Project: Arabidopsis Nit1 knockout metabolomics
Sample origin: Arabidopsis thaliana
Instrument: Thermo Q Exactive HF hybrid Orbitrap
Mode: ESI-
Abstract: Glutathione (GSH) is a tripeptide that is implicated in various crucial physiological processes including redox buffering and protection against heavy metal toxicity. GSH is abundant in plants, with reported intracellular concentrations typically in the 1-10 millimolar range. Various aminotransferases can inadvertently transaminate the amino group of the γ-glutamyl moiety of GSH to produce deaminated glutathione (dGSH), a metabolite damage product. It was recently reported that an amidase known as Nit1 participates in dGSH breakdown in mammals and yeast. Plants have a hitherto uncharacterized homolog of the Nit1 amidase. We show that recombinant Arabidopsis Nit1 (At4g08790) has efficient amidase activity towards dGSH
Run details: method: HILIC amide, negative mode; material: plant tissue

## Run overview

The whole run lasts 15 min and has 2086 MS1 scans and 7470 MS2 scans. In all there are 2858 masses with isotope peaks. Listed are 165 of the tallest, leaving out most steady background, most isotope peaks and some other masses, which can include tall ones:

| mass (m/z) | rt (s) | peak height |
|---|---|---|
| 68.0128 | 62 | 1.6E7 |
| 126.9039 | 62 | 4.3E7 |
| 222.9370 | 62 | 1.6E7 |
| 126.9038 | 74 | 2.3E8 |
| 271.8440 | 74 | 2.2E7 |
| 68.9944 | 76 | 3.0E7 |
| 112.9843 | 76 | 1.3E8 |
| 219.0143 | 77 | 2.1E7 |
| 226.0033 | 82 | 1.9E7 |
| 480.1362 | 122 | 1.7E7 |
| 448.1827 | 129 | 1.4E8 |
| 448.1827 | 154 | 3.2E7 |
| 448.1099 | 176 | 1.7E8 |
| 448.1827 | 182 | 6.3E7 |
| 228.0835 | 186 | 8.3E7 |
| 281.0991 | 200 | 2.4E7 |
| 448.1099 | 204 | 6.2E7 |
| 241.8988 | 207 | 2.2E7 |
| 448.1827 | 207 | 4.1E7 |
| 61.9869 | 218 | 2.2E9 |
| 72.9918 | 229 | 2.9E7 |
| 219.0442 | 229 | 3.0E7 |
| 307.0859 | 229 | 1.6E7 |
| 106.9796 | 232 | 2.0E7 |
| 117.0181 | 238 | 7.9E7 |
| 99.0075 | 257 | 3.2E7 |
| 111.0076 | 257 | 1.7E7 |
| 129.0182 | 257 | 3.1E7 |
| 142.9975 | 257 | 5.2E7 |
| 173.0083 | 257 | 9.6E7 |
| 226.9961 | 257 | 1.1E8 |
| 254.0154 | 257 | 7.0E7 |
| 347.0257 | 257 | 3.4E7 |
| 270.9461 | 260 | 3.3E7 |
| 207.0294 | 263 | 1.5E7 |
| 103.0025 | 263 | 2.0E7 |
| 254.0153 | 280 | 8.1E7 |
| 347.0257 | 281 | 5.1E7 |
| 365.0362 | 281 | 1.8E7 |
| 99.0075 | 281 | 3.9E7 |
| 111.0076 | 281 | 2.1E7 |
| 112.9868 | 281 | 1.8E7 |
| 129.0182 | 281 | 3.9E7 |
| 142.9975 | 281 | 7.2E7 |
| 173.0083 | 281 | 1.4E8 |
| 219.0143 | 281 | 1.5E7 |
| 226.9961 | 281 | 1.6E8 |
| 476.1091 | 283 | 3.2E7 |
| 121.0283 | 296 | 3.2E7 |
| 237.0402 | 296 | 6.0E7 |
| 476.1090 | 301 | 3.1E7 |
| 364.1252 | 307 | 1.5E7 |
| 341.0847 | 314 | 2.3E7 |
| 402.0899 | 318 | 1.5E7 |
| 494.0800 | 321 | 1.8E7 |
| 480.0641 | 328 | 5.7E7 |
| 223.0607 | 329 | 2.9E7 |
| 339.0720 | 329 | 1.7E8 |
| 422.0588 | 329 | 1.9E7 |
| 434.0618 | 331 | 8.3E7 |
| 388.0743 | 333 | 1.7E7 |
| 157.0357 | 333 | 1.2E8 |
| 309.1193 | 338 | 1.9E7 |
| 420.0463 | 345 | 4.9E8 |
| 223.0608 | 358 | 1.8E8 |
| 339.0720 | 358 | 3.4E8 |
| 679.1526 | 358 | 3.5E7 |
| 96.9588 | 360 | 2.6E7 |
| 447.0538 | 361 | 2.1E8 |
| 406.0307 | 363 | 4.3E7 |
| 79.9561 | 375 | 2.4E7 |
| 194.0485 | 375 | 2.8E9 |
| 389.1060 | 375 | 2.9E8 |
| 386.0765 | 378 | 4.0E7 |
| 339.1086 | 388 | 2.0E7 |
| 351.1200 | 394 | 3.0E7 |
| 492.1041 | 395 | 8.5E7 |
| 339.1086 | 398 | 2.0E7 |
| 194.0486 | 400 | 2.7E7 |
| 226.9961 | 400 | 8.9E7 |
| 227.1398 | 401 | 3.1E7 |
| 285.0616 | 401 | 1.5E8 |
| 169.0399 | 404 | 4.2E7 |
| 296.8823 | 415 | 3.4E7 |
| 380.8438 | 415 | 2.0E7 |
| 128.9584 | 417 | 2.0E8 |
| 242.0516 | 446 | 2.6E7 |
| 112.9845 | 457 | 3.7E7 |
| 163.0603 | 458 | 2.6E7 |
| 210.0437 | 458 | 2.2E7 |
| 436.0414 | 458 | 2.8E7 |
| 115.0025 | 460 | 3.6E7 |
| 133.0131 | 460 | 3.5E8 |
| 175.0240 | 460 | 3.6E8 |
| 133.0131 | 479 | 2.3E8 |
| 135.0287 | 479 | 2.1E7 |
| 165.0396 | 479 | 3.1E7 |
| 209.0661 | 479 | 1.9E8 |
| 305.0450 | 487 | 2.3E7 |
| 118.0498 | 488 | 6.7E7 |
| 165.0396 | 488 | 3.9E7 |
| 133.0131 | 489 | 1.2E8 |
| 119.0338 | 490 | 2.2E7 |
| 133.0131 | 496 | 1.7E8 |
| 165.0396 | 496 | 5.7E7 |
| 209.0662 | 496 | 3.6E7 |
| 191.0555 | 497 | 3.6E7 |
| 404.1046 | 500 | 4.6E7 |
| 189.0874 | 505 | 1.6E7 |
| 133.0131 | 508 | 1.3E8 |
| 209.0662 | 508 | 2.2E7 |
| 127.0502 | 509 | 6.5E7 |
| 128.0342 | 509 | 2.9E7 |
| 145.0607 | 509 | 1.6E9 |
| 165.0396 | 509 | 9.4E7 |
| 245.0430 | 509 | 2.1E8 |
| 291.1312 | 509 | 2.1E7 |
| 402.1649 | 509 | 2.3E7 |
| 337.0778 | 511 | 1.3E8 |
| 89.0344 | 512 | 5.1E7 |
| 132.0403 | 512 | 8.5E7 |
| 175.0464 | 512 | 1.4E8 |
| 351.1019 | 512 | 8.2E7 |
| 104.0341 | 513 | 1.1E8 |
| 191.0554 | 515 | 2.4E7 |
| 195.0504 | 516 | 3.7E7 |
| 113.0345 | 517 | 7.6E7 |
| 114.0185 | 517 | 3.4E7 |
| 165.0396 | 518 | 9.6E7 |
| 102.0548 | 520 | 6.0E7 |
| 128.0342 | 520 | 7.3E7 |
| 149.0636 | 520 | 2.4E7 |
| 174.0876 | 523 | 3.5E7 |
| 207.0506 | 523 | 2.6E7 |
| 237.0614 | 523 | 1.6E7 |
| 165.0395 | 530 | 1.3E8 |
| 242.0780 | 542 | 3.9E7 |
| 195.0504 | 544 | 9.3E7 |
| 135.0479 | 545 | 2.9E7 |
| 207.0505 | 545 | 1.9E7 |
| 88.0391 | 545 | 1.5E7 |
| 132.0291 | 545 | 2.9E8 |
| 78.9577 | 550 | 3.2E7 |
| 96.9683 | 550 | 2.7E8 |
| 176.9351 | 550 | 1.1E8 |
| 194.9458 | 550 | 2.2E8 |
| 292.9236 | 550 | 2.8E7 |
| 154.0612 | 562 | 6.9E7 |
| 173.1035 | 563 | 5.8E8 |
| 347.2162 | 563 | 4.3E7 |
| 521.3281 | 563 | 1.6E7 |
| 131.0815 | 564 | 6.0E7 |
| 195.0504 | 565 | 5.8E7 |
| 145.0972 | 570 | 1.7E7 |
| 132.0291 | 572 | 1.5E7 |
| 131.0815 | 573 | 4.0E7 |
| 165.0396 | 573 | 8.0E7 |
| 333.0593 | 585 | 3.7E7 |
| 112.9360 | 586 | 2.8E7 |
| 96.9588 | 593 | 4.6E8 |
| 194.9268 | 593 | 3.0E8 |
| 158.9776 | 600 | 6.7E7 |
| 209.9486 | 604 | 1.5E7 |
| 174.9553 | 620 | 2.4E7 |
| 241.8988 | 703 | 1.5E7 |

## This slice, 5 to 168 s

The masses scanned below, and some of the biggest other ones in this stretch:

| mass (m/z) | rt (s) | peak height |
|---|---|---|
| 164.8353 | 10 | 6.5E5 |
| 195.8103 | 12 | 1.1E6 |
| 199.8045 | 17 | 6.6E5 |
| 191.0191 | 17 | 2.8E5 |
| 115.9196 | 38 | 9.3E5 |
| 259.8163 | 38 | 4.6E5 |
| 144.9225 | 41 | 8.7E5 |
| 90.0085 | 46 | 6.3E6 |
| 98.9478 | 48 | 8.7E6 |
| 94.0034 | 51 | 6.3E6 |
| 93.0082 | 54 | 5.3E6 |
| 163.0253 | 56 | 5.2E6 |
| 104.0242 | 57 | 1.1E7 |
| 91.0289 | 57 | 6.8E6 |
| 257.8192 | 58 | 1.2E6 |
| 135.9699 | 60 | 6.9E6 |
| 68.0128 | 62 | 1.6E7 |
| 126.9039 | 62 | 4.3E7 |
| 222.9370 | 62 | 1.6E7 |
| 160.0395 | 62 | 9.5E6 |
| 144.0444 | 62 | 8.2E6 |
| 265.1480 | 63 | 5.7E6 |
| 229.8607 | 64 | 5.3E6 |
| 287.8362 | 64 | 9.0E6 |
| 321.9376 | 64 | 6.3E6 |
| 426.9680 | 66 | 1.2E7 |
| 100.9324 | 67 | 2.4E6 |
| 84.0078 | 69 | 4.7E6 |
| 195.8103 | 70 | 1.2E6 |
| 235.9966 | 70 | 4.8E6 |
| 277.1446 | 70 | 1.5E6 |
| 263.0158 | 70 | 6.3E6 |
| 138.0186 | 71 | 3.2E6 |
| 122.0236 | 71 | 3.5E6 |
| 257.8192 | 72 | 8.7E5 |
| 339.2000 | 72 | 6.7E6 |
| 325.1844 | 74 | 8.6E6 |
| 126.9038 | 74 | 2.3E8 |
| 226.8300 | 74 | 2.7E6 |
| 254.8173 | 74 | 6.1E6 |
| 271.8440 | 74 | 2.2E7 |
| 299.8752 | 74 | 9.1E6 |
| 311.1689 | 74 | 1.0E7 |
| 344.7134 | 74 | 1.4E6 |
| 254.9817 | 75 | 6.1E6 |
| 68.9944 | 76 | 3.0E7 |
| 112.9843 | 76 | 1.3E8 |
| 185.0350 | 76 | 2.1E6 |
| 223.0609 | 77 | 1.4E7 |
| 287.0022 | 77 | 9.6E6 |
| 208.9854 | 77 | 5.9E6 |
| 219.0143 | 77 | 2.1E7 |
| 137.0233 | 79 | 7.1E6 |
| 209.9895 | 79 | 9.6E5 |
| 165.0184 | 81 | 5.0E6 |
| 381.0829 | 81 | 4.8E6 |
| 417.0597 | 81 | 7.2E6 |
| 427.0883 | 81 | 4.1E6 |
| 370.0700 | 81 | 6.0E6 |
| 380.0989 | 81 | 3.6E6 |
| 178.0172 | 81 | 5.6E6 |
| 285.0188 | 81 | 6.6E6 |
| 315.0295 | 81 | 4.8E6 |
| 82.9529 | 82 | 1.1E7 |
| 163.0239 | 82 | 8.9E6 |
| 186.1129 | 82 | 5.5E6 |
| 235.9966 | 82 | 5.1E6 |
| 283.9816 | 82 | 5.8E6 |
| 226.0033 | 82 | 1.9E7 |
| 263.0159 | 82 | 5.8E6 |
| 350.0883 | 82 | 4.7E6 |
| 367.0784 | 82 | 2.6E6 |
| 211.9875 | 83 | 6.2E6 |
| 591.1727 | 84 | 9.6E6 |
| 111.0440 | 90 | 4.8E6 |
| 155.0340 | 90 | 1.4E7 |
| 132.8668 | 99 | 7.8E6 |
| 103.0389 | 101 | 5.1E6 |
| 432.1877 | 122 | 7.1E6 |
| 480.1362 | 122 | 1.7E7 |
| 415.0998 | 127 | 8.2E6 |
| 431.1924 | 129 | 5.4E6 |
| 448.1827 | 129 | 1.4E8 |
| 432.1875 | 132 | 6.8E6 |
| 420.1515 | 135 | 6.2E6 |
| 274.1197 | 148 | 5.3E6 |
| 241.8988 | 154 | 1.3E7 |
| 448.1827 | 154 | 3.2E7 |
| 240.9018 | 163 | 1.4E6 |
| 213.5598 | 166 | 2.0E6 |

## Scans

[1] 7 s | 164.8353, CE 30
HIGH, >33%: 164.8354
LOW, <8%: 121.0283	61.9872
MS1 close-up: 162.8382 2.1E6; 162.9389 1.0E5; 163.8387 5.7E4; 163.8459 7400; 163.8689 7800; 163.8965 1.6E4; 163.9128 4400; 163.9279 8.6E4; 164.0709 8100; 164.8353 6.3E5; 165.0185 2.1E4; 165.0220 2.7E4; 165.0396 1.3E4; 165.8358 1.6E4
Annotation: Reads as inorganic or metal-containing ion. A better scan would help confirm this. (p = 0.76)

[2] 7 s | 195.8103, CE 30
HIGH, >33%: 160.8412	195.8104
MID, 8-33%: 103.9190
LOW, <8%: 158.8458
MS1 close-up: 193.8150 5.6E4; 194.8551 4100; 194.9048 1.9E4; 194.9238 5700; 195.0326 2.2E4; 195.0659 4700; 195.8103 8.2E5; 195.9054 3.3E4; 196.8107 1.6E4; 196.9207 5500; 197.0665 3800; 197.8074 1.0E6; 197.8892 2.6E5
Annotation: Reads as inorganic or metal-containing ion. (p = 0.80)

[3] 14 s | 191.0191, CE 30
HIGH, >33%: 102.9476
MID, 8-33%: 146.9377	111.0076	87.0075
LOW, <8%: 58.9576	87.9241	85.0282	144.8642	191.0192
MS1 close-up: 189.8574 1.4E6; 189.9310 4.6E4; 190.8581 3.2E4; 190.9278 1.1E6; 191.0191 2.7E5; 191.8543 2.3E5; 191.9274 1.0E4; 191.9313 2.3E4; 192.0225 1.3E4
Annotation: The ion is C6H7O7-. Much of the strong signal is not assigned to this ion. The spectrum may be mixed.

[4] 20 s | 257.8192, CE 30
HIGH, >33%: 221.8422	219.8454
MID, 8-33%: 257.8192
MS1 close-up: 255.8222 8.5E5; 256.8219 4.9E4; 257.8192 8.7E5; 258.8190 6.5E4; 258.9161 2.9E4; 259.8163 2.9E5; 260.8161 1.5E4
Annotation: Reads as inorganic or metal-containing ion. (p = 0.80)

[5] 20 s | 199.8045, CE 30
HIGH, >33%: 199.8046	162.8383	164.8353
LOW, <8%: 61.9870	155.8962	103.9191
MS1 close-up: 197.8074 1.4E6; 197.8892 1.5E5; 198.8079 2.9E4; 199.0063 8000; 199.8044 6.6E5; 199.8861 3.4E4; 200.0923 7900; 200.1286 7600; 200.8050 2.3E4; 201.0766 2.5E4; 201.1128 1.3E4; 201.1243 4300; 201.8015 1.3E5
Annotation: Reads as inorganic or metal-containing ion. A better scan would help confirm this. (p = 0.78)

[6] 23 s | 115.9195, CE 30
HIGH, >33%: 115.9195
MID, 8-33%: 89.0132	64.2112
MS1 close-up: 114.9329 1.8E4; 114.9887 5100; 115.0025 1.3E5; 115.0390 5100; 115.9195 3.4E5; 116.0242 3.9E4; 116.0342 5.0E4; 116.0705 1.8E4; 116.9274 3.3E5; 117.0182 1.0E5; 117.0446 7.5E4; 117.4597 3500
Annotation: Reads as inorganic or metal-containing ion. A better scan would help confirm this. (p = 0.75)

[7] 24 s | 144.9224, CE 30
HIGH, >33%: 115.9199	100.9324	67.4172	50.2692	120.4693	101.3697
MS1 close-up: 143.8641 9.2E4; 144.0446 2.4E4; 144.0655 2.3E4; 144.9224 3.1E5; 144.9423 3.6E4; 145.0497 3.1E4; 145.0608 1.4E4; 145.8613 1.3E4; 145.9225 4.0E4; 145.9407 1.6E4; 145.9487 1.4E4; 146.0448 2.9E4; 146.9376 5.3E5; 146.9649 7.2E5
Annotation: Reads as inorganic or metal-containing ion. A better scan would help confirm this. (p = 0.67)

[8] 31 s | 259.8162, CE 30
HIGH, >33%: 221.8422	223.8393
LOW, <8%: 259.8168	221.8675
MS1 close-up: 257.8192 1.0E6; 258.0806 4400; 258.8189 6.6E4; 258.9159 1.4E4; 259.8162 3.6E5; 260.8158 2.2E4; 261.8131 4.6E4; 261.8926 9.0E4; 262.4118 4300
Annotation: Reads as inorganic or metal-containing ion. A better scan would help confirm this. (p = 0.78)

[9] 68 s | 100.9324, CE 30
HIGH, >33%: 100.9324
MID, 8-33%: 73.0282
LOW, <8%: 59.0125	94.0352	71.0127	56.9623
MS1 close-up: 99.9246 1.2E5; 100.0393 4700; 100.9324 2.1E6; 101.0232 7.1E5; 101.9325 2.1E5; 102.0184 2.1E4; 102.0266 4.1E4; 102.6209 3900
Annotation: Unassigned.

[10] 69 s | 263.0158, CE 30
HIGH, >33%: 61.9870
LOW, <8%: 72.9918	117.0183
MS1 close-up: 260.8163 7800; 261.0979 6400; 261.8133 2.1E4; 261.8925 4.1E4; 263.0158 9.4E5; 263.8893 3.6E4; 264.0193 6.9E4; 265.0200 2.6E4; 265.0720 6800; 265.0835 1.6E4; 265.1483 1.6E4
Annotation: Reads as inorganic or metal-containing ion. A better scan would help confirm this. (p = 0.78)

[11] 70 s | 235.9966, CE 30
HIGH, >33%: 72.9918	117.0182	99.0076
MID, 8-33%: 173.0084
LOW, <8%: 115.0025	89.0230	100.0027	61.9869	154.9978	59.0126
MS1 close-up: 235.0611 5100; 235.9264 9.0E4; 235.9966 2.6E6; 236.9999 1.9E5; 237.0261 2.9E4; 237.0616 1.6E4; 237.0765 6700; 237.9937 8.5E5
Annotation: Tentative composition C7H7ClNO6-. (p = 0.66).
Assigned peaks: 72.9918: C2HO3- | 89.0230: C3H5O3- | 99.0076: C4H3O3- | 115.0025: C4H3O4- | 117.0182: C4H5O4- | 173.0084: C6H5O6-

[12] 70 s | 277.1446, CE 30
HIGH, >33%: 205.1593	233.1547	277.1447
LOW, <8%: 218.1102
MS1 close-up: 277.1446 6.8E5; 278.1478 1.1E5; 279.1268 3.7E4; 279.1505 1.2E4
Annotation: Tentative composition C16H21O4-. A better scan would help confirm this. (p = 0.81).
Assigned peaks: 205.1593: C14H21O- | 277.1447: C16H21O4- (precursor)
Possible structures for C16H22O4 [M-H]- (probability): 0.07 2-(3,5-dibutyl-4-hydroxyphenyl)-2-oxoacetic acid, CCCCc1cc(C(=O)C(=O)O)cc(CCCC)c1O | 0.03 CC1C=CC2C3CCCCC3COC(=O)C2C1C(=O)O | 0.90 not listed

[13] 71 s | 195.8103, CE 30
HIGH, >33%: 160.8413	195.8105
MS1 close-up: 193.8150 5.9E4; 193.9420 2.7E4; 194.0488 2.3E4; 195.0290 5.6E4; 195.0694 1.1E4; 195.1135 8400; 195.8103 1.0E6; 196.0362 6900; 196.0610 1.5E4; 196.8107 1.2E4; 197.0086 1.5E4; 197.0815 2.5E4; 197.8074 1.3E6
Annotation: Reads as inorganic or metal-containing ion. A better scan would help confirm this. (p = 0.78)

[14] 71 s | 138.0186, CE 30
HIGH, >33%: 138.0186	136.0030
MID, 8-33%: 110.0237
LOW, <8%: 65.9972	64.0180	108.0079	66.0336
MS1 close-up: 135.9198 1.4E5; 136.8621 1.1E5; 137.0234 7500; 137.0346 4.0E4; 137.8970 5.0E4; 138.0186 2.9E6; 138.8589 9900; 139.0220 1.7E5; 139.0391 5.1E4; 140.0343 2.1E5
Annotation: Ion C6H4NO3-, likely [M-H]- of C6H5NO3; structure open.

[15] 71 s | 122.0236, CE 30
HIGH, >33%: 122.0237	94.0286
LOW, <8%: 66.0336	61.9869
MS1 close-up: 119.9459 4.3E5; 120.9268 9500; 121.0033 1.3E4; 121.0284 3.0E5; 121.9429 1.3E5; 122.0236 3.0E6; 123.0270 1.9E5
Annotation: Ion C6H4NO2-, likely [M-H]- of C6H5NO2; structure open. (p = 0.88).
Assigned peaks: 66.0336: C4H4N- | 94.0286: C5H4NO- | 122.0237: C6H4NO2- (precursor)

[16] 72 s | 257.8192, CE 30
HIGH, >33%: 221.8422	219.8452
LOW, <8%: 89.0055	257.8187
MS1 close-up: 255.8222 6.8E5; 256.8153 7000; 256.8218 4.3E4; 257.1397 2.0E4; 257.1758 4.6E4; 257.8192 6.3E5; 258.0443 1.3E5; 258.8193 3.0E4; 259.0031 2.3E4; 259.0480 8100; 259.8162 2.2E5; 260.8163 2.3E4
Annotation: Reads as inorganic or metal-containing ion. A better scan would help confirm this. (p = 0.78)

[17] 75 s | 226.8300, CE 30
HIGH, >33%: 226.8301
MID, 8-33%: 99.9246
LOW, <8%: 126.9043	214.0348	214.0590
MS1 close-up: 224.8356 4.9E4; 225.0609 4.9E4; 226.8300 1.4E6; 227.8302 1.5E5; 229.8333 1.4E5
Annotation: Reads as inorganic or metal-containing ion. A better scan would help confirm this. (p = 0.78)

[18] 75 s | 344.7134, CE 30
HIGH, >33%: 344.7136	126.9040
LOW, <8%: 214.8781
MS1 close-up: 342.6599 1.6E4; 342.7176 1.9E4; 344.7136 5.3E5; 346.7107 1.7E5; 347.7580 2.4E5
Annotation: Reads as inorganic or metal-containing ion. (p = 0.65)

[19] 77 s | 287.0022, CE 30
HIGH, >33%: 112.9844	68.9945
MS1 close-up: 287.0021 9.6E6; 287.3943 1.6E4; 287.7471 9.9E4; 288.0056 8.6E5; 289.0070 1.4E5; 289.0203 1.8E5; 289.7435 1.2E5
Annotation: [M+CF3COO]- of C6H6O6; best candidate, uncertain: Dehydroascorbic acid, O=C1OC(C(O)CO)C(=O)C1=O. This ion alone may not settle the call. (p = 0.66).
Assigned peaks: 68.9945: CF3- | 112.9844: C2F3O2-

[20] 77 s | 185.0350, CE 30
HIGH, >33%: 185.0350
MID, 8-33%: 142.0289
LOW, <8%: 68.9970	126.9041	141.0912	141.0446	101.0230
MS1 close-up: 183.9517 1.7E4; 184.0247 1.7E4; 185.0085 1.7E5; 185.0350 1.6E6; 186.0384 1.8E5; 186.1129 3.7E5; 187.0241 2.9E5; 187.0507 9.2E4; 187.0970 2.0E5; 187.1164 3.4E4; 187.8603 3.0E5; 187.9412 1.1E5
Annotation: Ion C10H5N2O2-, likely [M-H]- of C10H6N2O2; structure open. A better scan would help confirm this. (p = 0.91).
Assigned peaks: 68.9970: C3HO2- | 141.0446: C9H5N2- | 185.0350: C10H5N2O2- (precursor)

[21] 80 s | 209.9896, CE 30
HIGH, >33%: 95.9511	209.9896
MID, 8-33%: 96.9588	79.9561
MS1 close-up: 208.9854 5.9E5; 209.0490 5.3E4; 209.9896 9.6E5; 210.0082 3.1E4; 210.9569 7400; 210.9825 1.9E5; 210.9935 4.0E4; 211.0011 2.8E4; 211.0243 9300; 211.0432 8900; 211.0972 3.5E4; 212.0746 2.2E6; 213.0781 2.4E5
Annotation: Tentative composition C5H8NO4S2-. (p = 0.72).
Assigned peaks: 96.9588: HO4S- | 209.9896: C5H8NO4S2- (precursor)

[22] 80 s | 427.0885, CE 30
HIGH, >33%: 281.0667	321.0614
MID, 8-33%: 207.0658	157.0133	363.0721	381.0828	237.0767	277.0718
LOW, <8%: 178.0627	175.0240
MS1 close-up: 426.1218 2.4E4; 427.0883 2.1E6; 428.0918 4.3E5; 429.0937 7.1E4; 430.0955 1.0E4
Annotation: The ion is C18H19O12-. This ion alone may not settle the call.

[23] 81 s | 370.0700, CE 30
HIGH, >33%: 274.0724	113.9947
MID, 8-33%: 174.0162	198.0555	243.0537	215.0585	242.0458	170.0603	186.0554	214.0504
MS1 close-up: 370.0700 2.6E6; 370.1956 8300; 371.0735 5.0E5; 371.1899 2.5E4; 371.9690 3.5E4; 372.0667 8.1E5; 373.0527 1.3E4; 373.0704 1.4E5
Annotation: The ion is C16H17ClNO7-. This ion alone may not settle the call.

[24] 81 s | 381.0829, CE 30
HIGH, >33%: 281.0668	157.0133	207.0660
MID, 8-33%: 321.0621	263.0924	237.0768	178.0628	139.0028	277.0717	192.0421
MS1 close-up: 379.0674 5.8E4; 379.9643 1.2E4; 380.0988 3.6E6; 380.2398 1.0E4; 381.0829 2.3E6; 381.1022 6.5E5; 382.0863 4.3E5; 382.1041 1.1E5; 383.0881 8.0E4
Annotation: Elutes with scan 22, and together they fit one molecule, C17H18O10, as [M+HCOO]- there and [M-H]- here. So this ion is probably C17H17O10-.

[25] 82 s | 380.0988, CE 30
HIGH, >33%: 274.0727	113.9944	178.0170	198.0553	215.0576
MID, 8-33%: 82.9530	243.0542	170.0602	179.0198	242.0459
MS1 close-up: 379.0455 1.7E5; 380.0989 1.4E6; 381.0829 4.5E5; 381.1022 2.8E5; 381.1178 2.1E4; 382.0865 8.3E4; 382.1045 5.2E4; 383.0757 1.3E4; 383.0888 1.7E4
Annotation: The ion is C17H18NO9-. This ion alone may not settle the call.

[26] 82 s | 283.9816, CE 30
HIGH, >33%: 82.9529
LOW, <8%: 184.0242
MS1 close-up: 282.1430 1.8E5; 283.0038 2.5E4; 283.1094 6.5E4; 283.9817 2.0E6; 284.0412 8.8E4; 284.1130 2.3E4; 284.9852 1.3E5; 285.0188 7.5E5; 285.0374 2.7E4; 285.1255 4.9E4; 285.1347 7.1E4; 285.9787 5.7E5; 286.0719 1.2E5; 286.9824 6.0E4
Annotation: Reads as inorganic or metal-containing ion. A better scan would help confirm this. (p = 0.78)

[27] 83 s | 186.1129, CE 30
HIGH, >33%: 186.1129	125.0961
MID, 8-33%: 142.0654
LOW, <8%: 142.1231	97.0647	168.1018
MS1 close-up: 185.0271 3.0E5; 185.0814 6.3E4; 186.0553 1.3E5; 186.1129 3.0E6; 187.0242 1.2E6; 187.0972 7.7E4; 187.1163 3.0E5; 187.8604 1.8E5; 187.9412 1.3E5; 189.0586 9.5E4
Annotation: [M-H]- of C9H17NO3; a weak lead is 9-amino-9-oxononanoic acid, NC(=O)CCCCCCCC(=O)O or something close to it. (p = 0.51).
Assigned peaks: 97.0647: C6H9O- | 125.0961: C8H13O- | 142.1231: C8H16NO- | 186.1129: C9H16NO3- (precursor)
Possible structures for C9H17NO3 [M-H]- (probability): 0.36 9-amino-9-oxononanoic acid, NC(=O)CCCCCCCC(=O)O | 0.04 8-amino-2-methyl-8-oxooctanoic acid, CC(CCCCCC(N)=O)C(=O)O | 0.60 not listed

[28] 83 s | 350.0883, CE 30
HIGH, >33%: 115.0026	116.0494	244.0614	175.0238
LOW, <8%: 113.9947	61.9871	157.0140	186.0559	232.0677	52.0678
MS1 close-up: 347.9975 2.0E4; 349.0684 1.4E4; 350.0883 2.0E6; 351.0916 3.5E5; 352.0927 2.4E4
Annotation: Tentative composition C16H16NO8-. (p = 0.82).
Assigned peaks: 115.0026: C4H3O4- | 116.0494: C8H6N- | 157.0140: C6H5O5- | 175.0238: C6H7O6-

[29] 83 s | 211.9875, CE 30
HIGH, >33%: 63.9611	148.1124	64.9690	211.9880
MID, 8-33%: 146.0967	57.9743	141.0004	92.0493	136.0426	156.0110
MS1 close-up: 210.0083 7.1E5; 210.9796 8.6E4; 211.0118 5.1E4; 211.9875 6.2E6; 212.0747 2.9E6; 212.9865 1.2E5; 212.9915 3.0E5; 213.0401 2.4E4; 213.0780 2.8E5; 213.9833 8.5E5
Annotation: Tentative composition C5H8NO4S2-. What was isolated is the M+2 isotope of that ion. (p = 0.63)

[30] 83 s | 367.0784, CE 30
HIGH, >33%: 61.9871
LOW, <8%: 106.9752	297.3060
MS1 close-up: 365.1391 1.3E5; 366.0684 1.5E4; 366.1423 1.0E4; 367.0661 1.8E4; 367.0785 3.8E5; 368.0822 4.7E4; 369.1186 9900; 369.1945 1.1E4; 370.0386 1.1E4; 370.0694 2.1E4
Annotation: Reads as inorganic or metal-containing ion. (p = 0.65)

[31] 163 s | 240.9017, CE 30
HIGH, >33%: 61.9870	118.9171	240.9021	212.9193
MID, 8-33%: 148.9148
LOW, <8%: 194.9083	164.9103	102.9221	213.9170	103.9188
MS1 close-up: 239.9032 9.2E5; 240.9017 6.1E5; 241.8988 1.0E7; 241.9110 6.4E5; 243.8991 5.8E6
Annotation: Reads as inorganic or metal-containing ion. (p = 0.80)

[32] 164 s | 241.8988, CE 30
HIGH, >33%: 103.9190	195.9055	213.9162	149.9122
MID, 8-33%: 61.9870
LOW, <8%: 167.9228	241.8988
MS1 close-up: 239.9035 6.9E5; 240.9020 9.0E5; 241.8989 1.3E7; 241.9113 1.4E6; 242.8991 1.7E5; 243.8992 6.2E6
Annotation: Reads as inorganic or metal-containing ion. (p = 0.80)

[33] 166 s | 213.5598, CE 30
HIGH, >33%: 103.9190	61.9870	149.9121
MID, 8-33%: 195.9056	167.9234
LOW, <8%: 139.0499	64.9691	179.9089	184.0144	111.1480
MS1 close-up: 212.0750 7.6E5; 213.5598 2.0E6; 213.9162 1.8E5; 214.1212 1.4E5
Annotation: Reads as inorganic or metal-containing ion. (p = 0.80)

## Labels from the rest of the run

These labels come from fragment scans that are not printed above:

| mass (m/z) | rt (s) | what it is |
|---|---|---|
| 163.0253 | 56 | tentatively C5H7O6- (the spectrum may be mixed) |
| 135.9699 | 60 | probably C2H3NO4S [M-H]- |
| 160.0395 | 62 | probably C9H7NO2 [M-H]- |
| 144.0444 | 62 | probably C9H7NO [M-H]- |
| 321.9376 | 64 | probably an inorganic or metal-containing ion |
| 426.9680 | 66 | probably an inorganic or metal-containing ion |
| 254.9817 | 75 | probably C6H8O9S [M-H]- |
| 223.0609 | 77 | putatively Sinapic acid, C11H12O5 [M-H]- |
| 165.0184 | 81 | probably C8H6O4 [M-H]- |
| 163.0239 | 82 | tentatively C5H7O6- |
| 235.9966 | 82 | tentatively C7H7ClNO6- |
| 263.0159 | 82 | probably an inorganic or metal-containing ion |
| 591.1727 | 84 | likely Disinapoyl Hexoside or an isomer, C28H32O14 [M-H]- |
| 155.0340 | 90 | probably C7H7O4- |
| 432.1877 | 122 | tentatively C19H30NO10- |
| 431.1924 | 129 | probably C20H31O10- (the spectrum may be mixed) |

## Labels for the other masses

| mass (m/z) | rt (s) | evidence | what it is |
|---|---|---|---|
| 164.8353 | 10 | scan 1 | probably an inorganic or metal-containing ion |
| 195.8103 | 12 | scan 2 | probably an inorganic or metal-containing ion |
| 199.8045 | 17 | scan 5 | probably an inorganic or metal-containing ion |
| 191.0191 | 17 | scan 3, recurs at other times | probably C6H7O7- (the spectrum may be mixed) (perhaps background, or a peak's tail) |
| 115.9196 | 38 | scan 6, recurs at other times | probably an inorganic or metal-containing ion (perhaps background, or a peak's tail) |
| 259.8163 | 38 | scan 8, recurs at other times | probably an inorganic or metal-containing ion (perhaps background, or a peak's tail) |
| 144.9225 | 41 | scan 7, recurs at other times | probably an inorganic or metal-containing ion (perhaps background, or a peak's tail) |
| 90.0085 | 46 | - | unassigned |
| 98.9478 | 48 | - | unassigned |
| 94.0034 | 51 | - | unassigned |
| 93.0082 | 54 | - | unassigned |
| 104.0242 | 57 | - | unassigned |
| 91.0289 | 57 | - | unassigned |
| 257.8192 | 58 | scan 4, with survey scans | probably an isotope peak of 255.8222 |
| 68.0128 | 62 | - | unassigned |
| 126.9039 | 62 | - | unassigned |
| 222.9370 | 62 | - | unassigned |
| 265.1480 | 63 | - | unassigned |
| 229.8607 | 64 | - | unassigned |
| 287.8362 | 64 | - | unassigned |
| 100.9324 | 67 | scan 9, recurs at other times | unassigned (perhaps background, or a peak's tail) |
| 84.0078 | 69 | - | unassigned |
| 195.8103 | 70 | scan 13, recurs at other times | probably an inorganic or metal-containing ion (perhaps background, or a peak's tail) |
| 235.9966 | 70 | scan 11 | tentatively C7H7ClNO6- |
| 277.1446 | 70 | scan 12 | tentatively C16H21O4- |
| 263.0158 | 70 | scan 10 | probably an inorganic or metal-containing ion |
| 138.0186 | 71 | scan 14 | probably C6H5NO3 [M-H]- |
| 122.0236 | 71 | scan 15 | probably C6H5NO2 [M-H]- |
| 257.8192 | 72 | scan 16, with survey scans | probably an isotope peak of 255.8222 |
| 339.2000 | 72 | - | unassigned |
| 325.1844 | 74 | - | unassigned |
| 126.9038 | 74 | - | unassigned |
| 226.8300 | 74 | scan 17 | probably an inorganic or metal-containing ion |
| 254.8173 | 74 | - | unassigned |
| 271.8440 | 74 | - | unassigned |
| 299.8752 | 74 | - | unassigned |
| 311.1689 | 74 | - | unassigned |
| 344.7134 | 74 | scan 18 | probably an inorganic or metal-containing ion |
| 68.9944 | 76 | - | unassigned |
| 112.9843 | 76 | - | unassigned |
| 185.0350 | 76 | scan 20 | probably C10H6N2O2 [M-H]- |
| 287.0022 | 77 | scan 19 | tentatively Dehydroascorbic acid, C6H6O6 [M+CF3COO]- |
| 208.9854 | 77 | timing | probably [M+Cl]- of the molecule that gives 287.0022 (tentatively Dehydroascorbic acid) |
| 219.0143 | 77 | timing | probably [M+HCOO]- of the molecule that gives 287.0022 (tentatively Dehydroascorbic acid) |
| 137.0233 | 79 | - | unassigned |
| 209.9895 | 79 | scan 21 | tentatively C5H8NO4S2- |
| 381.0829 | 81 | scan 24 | probably C17H17O10-, which with 427.0883 and 417.0597 fits [M-H]- of C17H18O10 |
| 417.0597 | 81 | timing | probably [M+Cl]- of the molecule that gives 381.0829 (C17H18O10) |
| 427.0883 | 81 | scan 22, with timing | probably [M+HCOO]- of the molecule that gives 381.0829 (C17H18O10) |
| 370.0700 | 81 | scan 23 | probably C16H17ClNO7- |
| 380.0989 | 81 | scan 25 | probably C17H18NO9- |
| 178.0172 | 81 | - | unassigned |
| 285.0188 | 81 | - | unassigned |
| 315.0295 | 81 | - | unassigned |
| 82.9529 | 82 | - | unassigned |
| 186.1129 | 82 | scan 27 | tentatively 9-amino-9-oxononanoic acid or an isomer, C9H17NO3 [M-H]- |
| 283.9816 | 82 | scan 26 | probably an inorganic or metal-containing ion |
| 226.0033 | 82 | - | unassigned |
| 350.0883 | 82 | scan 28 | tentatively C16H16NO8- |
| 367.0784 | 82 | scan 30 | probably an inorganic or metal-containing ion |
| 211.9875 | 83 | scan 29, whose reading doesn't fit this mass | unassigned |
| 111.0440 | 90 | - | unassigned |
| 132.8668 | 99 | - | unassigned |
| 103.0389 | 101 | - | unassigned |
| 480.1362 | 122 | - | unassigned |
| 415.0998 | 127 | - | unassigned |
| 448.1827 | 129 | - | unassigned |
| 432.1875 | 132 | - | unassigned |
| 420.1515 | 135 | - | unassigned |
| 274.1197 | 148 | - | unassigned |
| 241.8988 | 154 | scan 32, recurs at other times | probably an inorganic or metal-containing ion (perhaps background, or a peak's tail) |
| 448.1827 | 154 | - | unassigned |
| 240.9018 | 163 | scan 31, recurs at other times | probably an inorganic or metal-containing ion (perhaps background, or a peak's tail) |
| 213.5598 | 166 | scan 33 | probably an inorganic or metal-containing ion |

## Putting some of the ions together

- At 77 s, 3 masses probably come from one molecule, tentatively Dehydroascorbic acid (C6H6O6): 287.0022 [M+CF3COO]-, 219.0143 [M+HCOO]- and 208.9854 [M+Cl]-.
- At 81 s, 3 masses probably come from one molecule, C17H18O10: 381.0829 [M-H]-, 427.0883 [M+HCOO]- and 417.0597 [M+Cl]-.